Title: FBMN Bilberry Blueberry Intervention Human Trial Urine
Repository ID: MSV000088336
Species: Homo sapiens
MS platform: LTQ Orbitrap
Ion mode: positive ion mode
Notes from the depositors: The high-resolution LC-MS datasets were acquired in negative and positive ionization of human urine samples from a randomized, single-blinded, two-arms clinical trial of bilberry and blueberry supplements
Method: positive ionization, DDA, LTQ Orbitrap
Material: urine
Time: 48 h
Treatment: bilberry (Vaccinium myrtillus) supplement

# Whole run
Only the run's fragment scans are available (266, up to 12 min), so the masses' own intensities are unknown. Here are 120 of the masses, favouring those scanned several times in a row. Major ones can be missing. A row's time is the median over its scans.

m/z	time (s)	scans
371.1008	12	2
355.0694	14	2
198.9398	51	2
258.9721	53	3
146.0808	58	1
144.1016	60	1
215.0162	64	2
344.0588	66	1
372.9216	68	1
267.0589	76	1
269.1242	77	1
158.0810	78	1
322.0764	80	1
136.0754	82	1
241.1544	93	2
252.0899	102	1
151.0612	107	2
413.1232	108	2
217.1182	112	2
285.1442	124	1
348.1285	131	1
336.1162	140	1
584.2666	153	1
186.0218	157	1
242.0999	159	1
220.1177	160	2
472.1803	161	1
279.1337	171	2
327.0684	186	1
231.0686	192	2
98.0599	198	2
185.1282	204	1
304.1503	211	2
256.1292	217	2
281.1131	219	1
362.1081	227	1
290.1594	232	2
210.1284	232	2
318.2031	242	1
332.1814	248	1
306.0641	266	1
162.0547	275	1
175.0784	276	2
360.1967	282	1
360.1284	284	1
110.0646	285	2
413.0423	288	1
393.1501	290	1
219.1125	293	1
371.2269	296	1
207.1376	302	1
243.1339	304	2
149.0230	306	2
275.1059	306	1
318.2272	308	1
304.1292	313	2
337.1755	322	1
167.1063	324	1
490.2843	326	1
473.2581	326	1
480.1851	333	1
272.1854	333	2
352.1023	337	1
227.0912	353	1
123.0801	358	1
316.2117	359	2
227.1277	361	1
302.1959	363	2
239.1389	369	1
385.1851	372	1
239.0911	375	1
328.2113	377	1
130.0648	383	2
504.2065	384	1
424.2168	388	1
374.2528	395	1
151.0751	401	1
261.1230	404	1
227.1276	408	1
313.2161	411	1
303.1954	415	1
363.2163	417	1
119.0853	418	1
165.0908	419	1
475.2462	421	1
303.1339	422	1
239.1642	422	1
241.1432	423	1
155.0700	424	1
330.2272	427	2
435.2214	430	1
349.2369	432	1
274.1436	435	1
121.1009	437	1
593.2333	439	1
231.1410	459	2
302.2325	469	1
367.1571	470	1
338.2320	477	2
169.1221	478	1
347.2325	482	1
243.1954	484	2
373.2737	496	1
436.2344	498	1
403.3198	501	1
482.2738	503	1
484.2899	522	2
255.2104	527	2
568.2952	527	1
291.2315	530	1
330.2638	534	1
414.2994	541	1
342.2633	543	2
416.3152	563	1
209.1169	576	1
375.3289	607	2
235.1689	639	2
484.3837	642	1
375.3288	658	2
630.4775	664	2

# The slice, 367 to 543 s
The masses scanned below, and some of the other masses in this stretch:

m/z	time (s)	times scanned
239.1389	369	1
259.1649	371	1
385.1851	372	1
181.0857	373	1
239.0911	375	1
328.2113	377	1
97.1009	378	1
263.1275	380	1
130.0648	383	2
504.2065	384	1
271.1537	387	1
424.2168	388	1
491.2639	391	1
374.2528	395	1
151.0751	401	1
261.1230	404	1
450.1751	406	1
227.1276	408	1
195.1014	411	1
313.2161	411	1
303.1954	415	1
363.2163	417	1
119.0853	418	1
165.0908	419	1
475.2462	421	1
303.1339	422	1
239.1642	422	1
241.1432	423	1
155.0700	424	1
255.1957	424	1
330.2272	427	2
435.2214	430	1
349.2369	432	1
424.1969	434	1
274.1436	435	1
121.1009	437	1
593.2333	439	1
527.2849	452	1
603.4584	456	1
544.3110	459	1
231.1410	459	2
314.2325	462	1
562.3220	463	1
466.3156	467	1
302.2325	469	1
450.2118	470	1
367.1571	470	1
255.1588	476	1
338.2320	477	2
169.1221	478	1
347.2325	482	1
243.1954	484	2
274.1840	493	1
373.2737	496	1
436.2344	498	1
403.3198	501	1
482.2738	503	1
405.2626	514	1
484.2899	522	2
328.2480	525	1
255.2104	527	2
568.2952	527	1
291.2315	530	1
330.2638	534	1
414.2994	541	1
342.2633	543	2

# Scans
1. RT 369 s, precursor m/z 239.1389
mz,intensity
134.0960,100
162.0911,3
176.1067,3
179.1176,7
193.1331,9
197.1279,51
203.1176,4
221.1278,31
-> Ion C12H19N2O3+, likely [M+H]+ of C12H18N2O3; structure open. Confidence 0.93.
Peaks:
m/z 221.1278 C12H17N2O2+
m/z 197.1279 C10H17N2O2+
m/z 193.1331 C11H17N2O+
m/z 179.1176 C10H15N2O+
m/z 134.0960 C9H12N+
Ranked candidates for C12H18N2O3 [M+H]+:
CC(=O)NC(CCCCn1cccc1)C(=O)O (in silico) (0.18)
not listed (0.82)

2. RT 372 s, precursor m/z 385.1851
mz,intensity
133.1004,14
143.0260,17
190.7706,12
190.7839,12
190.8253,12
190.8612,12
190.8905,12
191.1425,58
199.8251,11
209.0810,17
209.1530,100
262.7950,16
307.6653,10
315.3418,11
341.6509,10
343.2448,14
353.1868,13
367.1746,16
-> Ion formula C19H29O8+; adduct and structure open. Confidence 0.95.
Peaks:
m/z 367.1746 C19H27O7+
m/z 209.1530 C13H21O2+
m/z 209.0810 C11H13O4+
m/z 191.1425 C13H19O+
m/z 133.1004 C10H13+

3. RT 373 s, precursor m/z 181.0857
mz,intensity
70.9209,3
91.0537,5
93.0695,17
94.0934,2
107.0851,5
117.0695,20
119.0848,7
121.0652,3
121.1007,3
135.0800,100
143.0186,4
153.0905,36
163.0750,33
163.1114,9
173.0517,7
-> Ion C10H13O3+, likely [M+H]+ of C10H12O3; structure open. Confidence 0.89.
Peaks:
m/z 163.0750 C10H11O2+
m/z 153.0905 C9H13O2+
m/z 135.0800 C9H11O+
m/z 119.0848 C9H11+
m/z 117.0695 C9H9+
m/z 107.0851 C8H11+
m/z 93.0695 C7H9+
m/z 91.0537 C7H7+

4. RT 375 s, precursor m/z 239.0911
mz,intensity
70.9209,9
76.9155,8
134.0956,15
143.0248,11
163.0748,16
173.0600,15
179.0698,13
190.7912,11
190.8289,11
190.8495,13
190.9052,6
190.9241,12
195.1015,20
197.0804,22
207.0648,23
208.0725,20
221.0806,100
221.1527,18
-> Ion formula C12H15O5+; adduct and structure open. Confidence 1.00.
Peaks:
m/z 221.0806 C12H13O4+
m/z 208.0725 C11H12O4+•
m/z 207.0648 C11H11O4+
m/z 197.0804 C10H13O4+
m/z 195.1015 C11H15O3+
m/z 179.0698 C10H11O3+
m/z 173.0600 C11H9O2+
m/z 163.0748 C10H11O2+

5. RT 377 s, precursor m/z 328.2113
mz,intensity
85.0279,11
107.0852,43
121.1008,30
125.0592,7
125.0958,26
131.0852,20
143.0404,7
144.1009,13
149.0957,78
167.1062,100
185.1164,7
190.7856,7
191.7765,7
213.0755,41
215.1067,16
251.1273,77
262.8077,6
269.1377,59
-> Ion formula C17H30NO5+; adduct and structure open. Confidence 1.00.
Peaks:
m/z 269.1377 C14H21O5+
m/z 251.1273 C14H19O4+
m/z 215.1067 C14H15O2+
m/z 213.0755 C10H13O5+
m/z 185.1164 C10H17O3+
m/z 167.1062 C10H15O2+
m/z 149.0957 C10H13O+
m/z 144.1009 C7H14NO2+
m/z 131.0852 C10H11+
m/z 125.0958 C8H13O+
m/z 125.0592 C7H9O2+
m/z 121.1008 C9H13+
m/z 107.0852 C8H11+
m/z 85.0279 C4H5O2+

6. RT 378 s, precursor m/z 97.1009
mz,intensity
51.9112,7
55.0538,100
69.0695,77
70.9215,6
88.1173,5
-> Ion formula C7H13+; adduct and structure open. Confidence 0.97.
Peaks:
m/z 69.0695 C5H9+
m/z 55.0538 C4H7+

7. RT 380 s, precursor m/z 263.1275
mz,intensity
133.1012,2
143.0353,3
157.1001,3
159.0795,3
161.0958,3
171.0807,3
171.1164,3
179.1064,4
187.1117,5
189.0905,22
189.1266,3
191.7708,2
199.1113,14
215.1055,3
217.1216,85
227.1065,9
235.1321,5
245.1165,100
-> Ion C15H19O4+, likely [M+H]+ of C15H18O4; structure open. Confidence 0.90.
Peaks:
m/z 245.1165 C15H17O3+
m/z 235.1321 C14H19O3+
m/z 227.1065 C15H15O2+
m/z 217.1216 C14H17O2+
m/z 199.1113 C14H15O+
m/z 189.0905 C12H13O2+
m/z 187.1117 C13H15O+

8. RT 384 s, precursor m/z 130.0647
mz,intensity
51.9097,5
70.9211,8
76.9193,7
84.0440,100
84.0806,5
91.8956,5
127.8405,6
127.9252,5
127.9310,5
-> Ion formula probably C9H8N+. May be an in-source fragment. Much of the strong signal is not assigned to this ion.

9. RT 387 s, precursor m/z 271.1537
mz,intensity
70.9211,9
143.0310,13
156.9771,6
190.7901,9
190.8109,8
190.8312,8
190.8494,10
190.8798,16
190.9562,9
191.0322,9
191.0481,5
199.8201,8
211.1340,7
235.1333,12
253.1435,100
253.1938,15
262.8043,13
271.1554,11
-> Ion formula C14H23O5+; adduct and structure open. Another ion of the same compound would help confirm this. Confidence 0.92.
Peaks:
m/z 271.1554 C14H23O5+ (precursor)
m/z 253.1435 C14H21O4+
m/z 235.1333 C14H19O3+

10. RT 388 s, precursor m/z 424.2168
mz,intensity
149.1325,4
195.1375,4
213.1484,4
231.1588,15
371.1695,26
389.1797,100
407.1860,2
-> Ion C18H34NO10+, likely [M+NH4]+ of C18H30O10; structure open. Confidence 0.95.
Peaks:
m/z 389.1797 C18H29O9+
m/z 371.1695 C18H27O8+
m/z 231.1588 C12H23O4+
m/z 195.1375 C12H19O2+

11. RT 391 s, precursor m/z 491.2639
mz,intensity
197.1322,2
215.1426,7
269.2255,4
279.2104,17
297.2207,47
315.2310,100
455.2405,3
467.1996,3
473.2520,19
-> Ion formula C27H39O8+; adduct and structure open. Confidence 0.99.
Peaks:
m/z 473.2520 C27H37O7+
m/z 315.2310 C21H31O2+
m/z 297.2207 C21H29O+
m/z 279.2104 C21H27+
m/z 269.2255 C20H29+
m/z 215.1426 C15H19O+

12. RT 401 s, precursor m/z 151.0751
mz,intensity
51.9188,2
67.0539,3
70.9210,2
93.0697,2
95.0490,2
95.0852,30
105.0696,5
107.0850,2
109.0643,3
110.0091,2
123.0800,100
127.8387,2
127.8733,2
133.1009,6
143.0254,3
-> Ion formula C9H11O2+; adduct and structure open. Confidence 1.00.
Peaks:
m/z 123.0800 C8H11O+
m/z 105.0696 C8H9+
m/z 95.0852 C7H11+
Ranked candidates for C9H10O2 [M+H]+:
2-Ethyl-4-(2-furanyl)-2-propenal, CCC(C=O)=Cc1ccco1 (0.12)
2-methyl-3-(3-methylfuran-2-yl)prop-2-enal, CC(C=O)=Cc1occc1C (0.06)
not listed (0.82)

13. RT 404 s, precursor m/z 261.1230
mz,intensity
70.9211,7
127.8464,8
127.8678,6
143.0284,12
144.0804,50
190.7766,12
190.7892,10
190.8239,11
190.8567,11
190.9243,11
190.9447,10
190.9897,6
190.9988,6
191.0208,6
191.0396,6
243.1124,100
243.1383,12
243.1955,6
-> Ion C14H17N2O3+, likely [M+H]+ of C14H16N2O3; structure open. Confidence 0.82.
Peaks:
m/z 243.1124 C14H15N2O2+
m/z 144.0804 C10H10N+

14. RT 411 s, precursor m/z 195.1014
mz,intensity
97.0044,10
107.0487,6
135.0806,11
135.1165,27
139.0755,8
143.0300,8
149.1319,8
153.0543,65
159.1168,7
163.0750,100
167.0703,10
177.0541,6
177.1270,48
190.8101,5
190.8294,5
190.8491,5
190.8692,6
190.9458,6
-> Ion formula C11H15O3+; adduct and structure open. Confidence 1.00. Class: Phenols.
Peaks:
m/z 167.0703 C9H11O3+
m/z 163.0750 C10H11O2+
m/z 153.0543 C8H9O3+
m/z 139.0755 C8H11O2+
m/z 135.0806 C9H11O+
m/z 107.0487 C7H7O+

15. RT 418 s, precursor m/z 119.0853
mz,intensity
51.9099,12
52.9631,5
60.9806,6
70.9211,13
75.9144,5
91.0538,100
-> Ion formula C9H11+; adduct and structure open. Confidence 0.99.
Peaks:
m/z 91.0538 C7H7+

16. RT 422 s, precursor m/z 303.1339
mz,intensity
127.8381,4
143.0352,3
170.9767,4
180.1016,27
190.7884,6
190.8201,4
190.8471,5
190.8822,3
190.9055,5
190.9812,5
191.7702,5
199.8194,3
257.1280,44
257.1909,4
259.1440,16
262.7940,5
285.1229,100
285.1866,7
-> Ion C16H19N2O4+, likely [M+H]+ of C16H18N2O4; structure open. Confidence 0.83.
Peaks:
m/z 285.1229 C16H17N2O3+
m/z 259.1440 C15H19N2O2+
m/z 257.1280 C15H17N2O2+
m/z 180.1016 C10H14NO2+

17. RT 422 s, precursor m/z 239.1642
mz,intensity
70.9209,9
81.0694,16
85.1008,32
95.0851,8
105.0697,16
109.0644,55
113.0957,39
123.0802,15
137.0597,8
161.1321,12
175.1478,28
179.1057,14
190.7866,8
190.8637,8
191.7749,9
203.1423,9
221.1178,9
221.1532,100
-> Ion C14H23O3+, likely [M+H]+ of C14H22O3; structure open. Confidence 0.83.
Peaks:
m/z 221.1532 C14H21O2+
m/z 203.1423 C14H19O+
m/z 179.1057 C11H15O2+
m/z 175.1478 C13H19+
m/z 161.1321 C12H17+
m/z 137.0597 C8H9O2+
m/z 123.0802 C8H11O+
m/z 113.0957 C7H13O+
m/z 109.0644 C7H9O+
m/z 105.0697 C8H9+
m/z 95.0851 C7H11+
m/z 85.1008 C6H13+
m/z 81.0694 C6H9+

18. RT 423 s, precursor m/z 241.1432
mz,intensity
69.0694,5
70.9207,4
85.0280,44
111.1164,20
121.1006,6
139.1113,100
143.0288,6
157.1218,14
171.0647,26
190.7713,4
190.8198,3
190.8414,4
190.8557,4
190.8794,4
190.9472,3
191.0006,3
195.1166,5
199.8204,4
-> Ion formula C13H21O4+; adduct and structure open. Confidence 0.98.
Peaks:
m/z 171.0647 C8H11O4+
m/z 157.1218 C9H17O2+
m/z 139.1113 C9H15O+
m/z 121.1006 C9H13+
m/z 111.1164 C8H15+
m/z 85.0280 C4H5O2+
m/z 69.0694 C5H9+

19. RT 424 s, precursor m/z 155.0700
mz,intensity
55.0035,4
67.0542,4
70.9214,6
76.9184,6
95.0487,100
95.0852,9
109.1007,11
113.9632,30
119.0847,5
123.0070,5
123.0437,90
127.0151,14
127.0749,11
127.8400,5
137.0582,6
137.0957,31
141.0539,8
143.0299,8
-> Ion C8H11O3+, likely [M+H]+ of C8H10O3; structure open. Confidence 0.87.
Peaks:
m/z 141.0539 C7H9O3+
m/z 127.0749 C7H11O2+
m/z 123.0437 C7H7O2+
m/z 95.0487 C6H7O+
m/z 67.0542 C5H7+
Ranked candidates:
Syringol, COc1cccc(OC)c1O as [M+H]+ (0.32)
3,5-dimethoxyphenol, COc1cc(O)cc(OC)c1 as [M+H]+ (0.04)
4S,5S-Talactone C, COC1=CC(=O)OC1C(C)CO as [M+H-H2O]+ (0.03)
not listed (0.61)

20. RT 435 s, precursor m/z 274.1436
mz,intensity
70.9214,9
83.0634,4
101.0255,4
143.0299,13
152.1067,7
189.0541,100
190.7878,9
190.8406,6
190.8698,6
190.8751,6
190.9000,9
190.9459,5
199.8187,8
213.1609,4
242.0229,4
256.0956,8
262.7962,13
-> Ion formula C16H20NO3+; adduct and structure open. Confidence 0.92.
Peaks:
m/z 189.0541 C11H9O3+
m/z 152.1067 C9H14NO+

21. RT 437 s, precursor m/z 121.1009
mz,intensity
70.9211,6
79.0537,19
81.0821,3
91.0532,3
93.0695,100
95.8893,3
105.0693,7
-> Ion formula C9H13+; adduct and structure open. Confidence 1.00.
Peaks:
m/z 105.0693 C8H9+
m/z 93.0695 C7H9+
m/z 79.0537 C6H7+
Ranked candidates for C9H14O [M+H-H2O]+:
5-prop-1-en-2-ylcyclohex-2-en-1-ol, C=C(C)C1CC=CC(O)C1 (0.06)
2-methylocta-3,5,7-trien-2-ol, C=CC=CC=CC(C)(C)O (0.05)
not listed (0.89)

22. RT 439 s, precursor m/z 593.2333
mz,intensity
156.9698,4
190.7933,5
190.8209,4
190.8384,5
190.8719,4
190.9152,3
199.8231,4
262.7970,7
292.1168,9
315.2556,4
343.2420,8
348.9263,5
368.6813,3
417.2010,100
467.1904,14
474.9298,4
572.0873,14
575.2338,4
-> Neutral losses: C6H8O6 to 417.2010. Tentative formulas, best first: C28H37N2O12+, score 0.15.

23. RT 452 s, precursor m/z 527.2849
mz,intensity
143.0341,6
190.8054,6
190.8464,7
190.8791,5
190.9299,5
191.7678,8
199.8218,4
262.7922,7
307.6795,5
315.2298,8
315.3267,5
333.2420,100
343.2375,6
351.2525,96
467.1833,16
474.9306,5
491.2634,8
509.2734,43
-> Ion formula C27H43O10+; adduct and structure open. Confidence 0.93.
Peaks:
m/z 509.2734 C27H41O9+
m/z 491.2634 C27H39O8+
m/z 351.2525 C21H35O4+
m/z 333.2420 C21H33O3+

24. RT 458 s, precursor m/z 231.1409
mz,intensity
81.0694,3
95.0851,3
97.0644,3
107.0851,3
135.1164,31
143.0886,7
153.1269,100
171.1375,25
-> Ion formula C12H23O2S+; adduct and structure open. Confidence 0.99.
Peaks:
m/z 171.1375 C10H19O2+
m/z 153.1269 C10H17O+
m/z 143.0886 C8H15S+
m/z 135.1164 C10H15+

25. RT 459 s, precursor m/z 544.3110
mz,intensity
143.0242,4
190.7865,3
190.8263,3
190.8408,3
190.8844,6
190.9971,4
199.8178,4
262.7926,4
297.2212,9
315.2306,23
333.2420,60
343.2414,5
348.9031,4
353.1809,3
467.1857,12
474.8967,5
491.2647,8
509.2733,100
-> Ion C27H46NO10+, likely [M+NH4]+ of C27H42O10; structure open. Confidence 0.94. Class: Steroids and steroid derivatives.
Peaks:
m/z 509.2733 C27H41O9+
m/z 333.2420 C21H33O3+
m/z 315.2306 C21H31O2+
m/z 297.2212 C21H29O+

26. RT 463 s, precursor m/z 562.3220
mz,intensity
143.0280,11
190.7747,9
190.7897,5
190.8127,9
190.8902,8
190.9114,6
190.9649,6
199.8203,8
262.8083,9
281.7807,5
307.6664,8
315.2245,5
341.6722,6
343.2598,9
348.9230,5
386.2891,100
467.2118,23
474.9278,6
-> Ion formula probably C27H48NO11+. Another ion of the same compound would help confirm this. Confidence 0.89.
Peaks:
m/z 386.2891 C21H40NO5+

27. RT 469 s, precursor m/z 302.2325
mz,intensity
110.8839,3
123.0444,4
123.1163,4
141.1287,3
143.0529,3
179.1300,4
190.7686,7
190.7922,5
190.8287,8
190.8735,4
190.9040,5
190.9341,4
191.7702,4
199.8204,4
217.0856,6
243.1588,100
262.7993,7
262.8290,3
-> Ion formula C16H32NO4+; adduct and structure open. Confidence 0.92.
Peaks:
m/z 243.1588 C13H23O4+
m/z 123.1163 C9H15+

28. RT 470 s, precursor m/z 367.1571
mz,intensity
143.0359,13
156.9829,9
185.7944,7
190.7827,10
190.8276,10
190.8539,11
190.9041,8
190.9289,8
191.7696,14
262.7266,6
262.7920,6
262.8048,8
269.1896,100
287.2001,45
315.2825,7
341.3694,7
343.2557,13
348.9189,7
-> Ion formula probably C19H27O5S+. Confidence 0.61.
Peaks:
m/z 287.2001 C19H27O2+
m/z 269.1896 C19H25O+

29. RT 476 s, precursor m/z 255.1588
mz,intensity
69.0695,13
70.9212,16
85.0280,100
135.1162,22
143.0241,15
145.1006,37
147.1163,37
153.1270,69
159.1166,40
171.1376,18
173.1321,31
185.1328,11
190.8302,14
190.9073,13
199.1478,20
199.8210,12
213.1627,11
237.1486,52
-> Ion C14H23O4+, likely [M+H]+ of C14H22O4; structure open. Confidence 0.73.
Peaks:
m/z 237.1486 C14H21O3+
m/z 173.1321 C13H17+
m/z 171.1376 C10H19O2+
m/z 159.1166 C12H15+
m/z 153.1270 C10H17O+
m/z 147.1163 C11H15+
m/z 145.1006 C11H13+
m/z 135.1162 C10H15+
m/z 85.0280 C4H5O2+
m/z 69.0695 C5H9+

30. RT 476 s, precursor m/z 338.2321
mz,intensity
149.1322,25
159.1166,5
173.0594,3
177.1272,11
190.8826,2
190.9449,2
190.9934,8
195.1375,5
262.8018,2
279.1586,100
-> Ion formula C19H32NO4+; adduct and structure open. Confidence 1.00.
Peaks:
m/z 279.1586 C16H23O4+
m/z 195.1375 C12H19O2+
m/z 177.1272 C12H17O+
m/z 159.1166 C12H15+
m/z 149.1322 C11H17+

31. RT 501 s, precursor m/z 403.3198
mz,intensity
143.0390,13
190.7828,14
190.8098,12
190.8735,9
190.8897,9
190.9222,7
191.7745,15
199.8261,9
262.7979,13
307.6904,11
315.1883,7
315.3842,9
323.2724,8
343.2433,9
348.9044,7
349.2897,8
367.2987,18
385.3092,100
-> Ion C26H43O3+, likely [M+H]+ of C26H42O3; structure open. Confidence 0.85.
Peaks:
m/z 385.3092 C26H41O2+
m/z 367.2987 C26H39O+
m/z 323.2724 C24H35+
Ranked candidates for C26H42O3 [M+H]+:
CC(=O)C12CCCCC1CC1C3CC(C)C4(O)CC(O)CCC4(C)C3CCC12C (0.29)
CC(CCCC(C)(C)O)C1CCC2C(=CC=C3CC(O)CCC3=O)CCCC21C (0.20)
not listed (0.51)

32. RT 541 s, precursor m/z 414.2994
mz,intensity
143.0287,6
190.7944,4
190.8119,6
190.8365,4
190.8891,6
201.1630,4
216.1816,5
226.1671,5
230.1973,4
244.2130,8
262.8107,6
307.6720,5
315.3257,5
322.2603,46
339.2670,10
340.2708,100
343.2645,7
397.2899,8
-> Ion formula C26H40NO3+; adduct and structure open. A better scan would help confirm this. Much of the strong signal is not assigned to this ion.

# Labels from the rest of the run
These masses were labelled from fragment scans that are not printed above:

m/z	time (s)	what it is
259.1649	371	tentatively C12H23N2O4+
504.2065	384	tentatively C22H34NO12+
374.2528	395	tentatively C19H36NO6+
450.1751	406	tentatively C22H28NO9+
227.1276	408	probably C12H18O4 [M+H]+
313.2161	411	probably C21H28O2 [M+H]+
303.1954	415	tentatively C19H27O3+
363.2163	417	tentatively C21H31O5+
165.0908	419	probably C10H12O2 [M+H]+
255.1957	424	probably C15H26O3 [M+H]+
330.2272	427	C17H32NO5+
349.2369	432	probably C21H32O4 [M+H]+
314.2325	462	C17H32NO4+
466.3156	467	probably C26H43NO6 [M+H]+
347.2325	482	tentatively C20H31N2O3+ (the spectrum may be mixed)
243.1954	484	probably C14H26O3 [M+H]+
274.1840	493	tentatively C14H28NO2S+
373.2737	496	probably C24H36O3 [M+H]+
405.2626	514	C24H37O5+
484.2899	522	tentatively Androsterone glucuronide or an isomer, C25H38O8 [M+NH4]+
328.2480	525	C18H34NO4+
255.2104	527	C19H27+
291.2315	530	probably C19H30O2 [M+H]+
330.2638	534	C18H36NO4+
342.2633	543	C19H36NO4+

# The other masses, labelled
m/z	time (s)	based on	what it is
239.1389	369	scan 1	probably C12H18N2O3 [M+H]+
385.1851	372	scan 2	C19H29O8+
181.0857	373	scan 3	probably C10H12O3 [M+H]+
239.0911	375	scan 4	C12H15O5+
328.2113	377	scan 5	C17H30NO5+
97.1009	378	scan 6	C7H13+
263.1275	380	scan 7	probably C15H18O4 [M+H]+
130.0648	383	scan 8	tentatively C9H8N+ (the spectrum may be mixed)
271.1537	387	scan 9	probably C14H23O5+
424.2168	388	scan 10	probably C18H30O10 [M+NH4]+
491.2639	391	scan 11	C27H39O8+
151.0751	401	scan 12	C9H11O2+
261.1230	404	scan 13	probably C14H16N2O3 [M+H]+
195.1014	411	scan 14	C11H15O3+
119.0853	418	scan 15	C9H11+
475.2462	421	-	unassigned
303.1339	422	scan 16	probably C16H18N2O4 [M+H]+
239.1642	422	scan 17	probably C14H22O3 [M+H]+
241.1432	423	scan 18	C13H21O4+
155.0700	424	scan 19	probably C8H10O3 [M+H]+
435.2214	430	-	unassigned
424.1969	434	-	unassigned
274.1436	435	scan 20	C16H20NO3+
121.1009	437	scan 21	C9H13+
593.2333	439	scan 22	unassigned
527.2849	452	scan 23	C27H43O10+
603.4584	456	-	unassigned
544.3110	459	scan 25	probably C27H42O10 [M+NH4]+
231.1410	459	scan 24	C12H23O2S+
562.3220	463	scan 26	tentatively C27H48NO11+
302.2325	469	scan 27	C16H32NO4+
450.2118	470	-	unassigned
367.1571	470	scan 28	tentatively C19H27O5S+
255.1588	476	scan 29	probably C14H22O4 [M+H]+
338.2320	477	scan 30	C19H32NO4+
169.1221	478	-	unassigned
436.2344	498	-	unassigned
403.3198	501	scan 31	probably C26H42O3 [M+H]+
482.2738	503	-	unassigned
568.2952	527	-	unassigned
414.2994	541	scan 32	probably C26H40NO3+ (the spectrum may be mixed)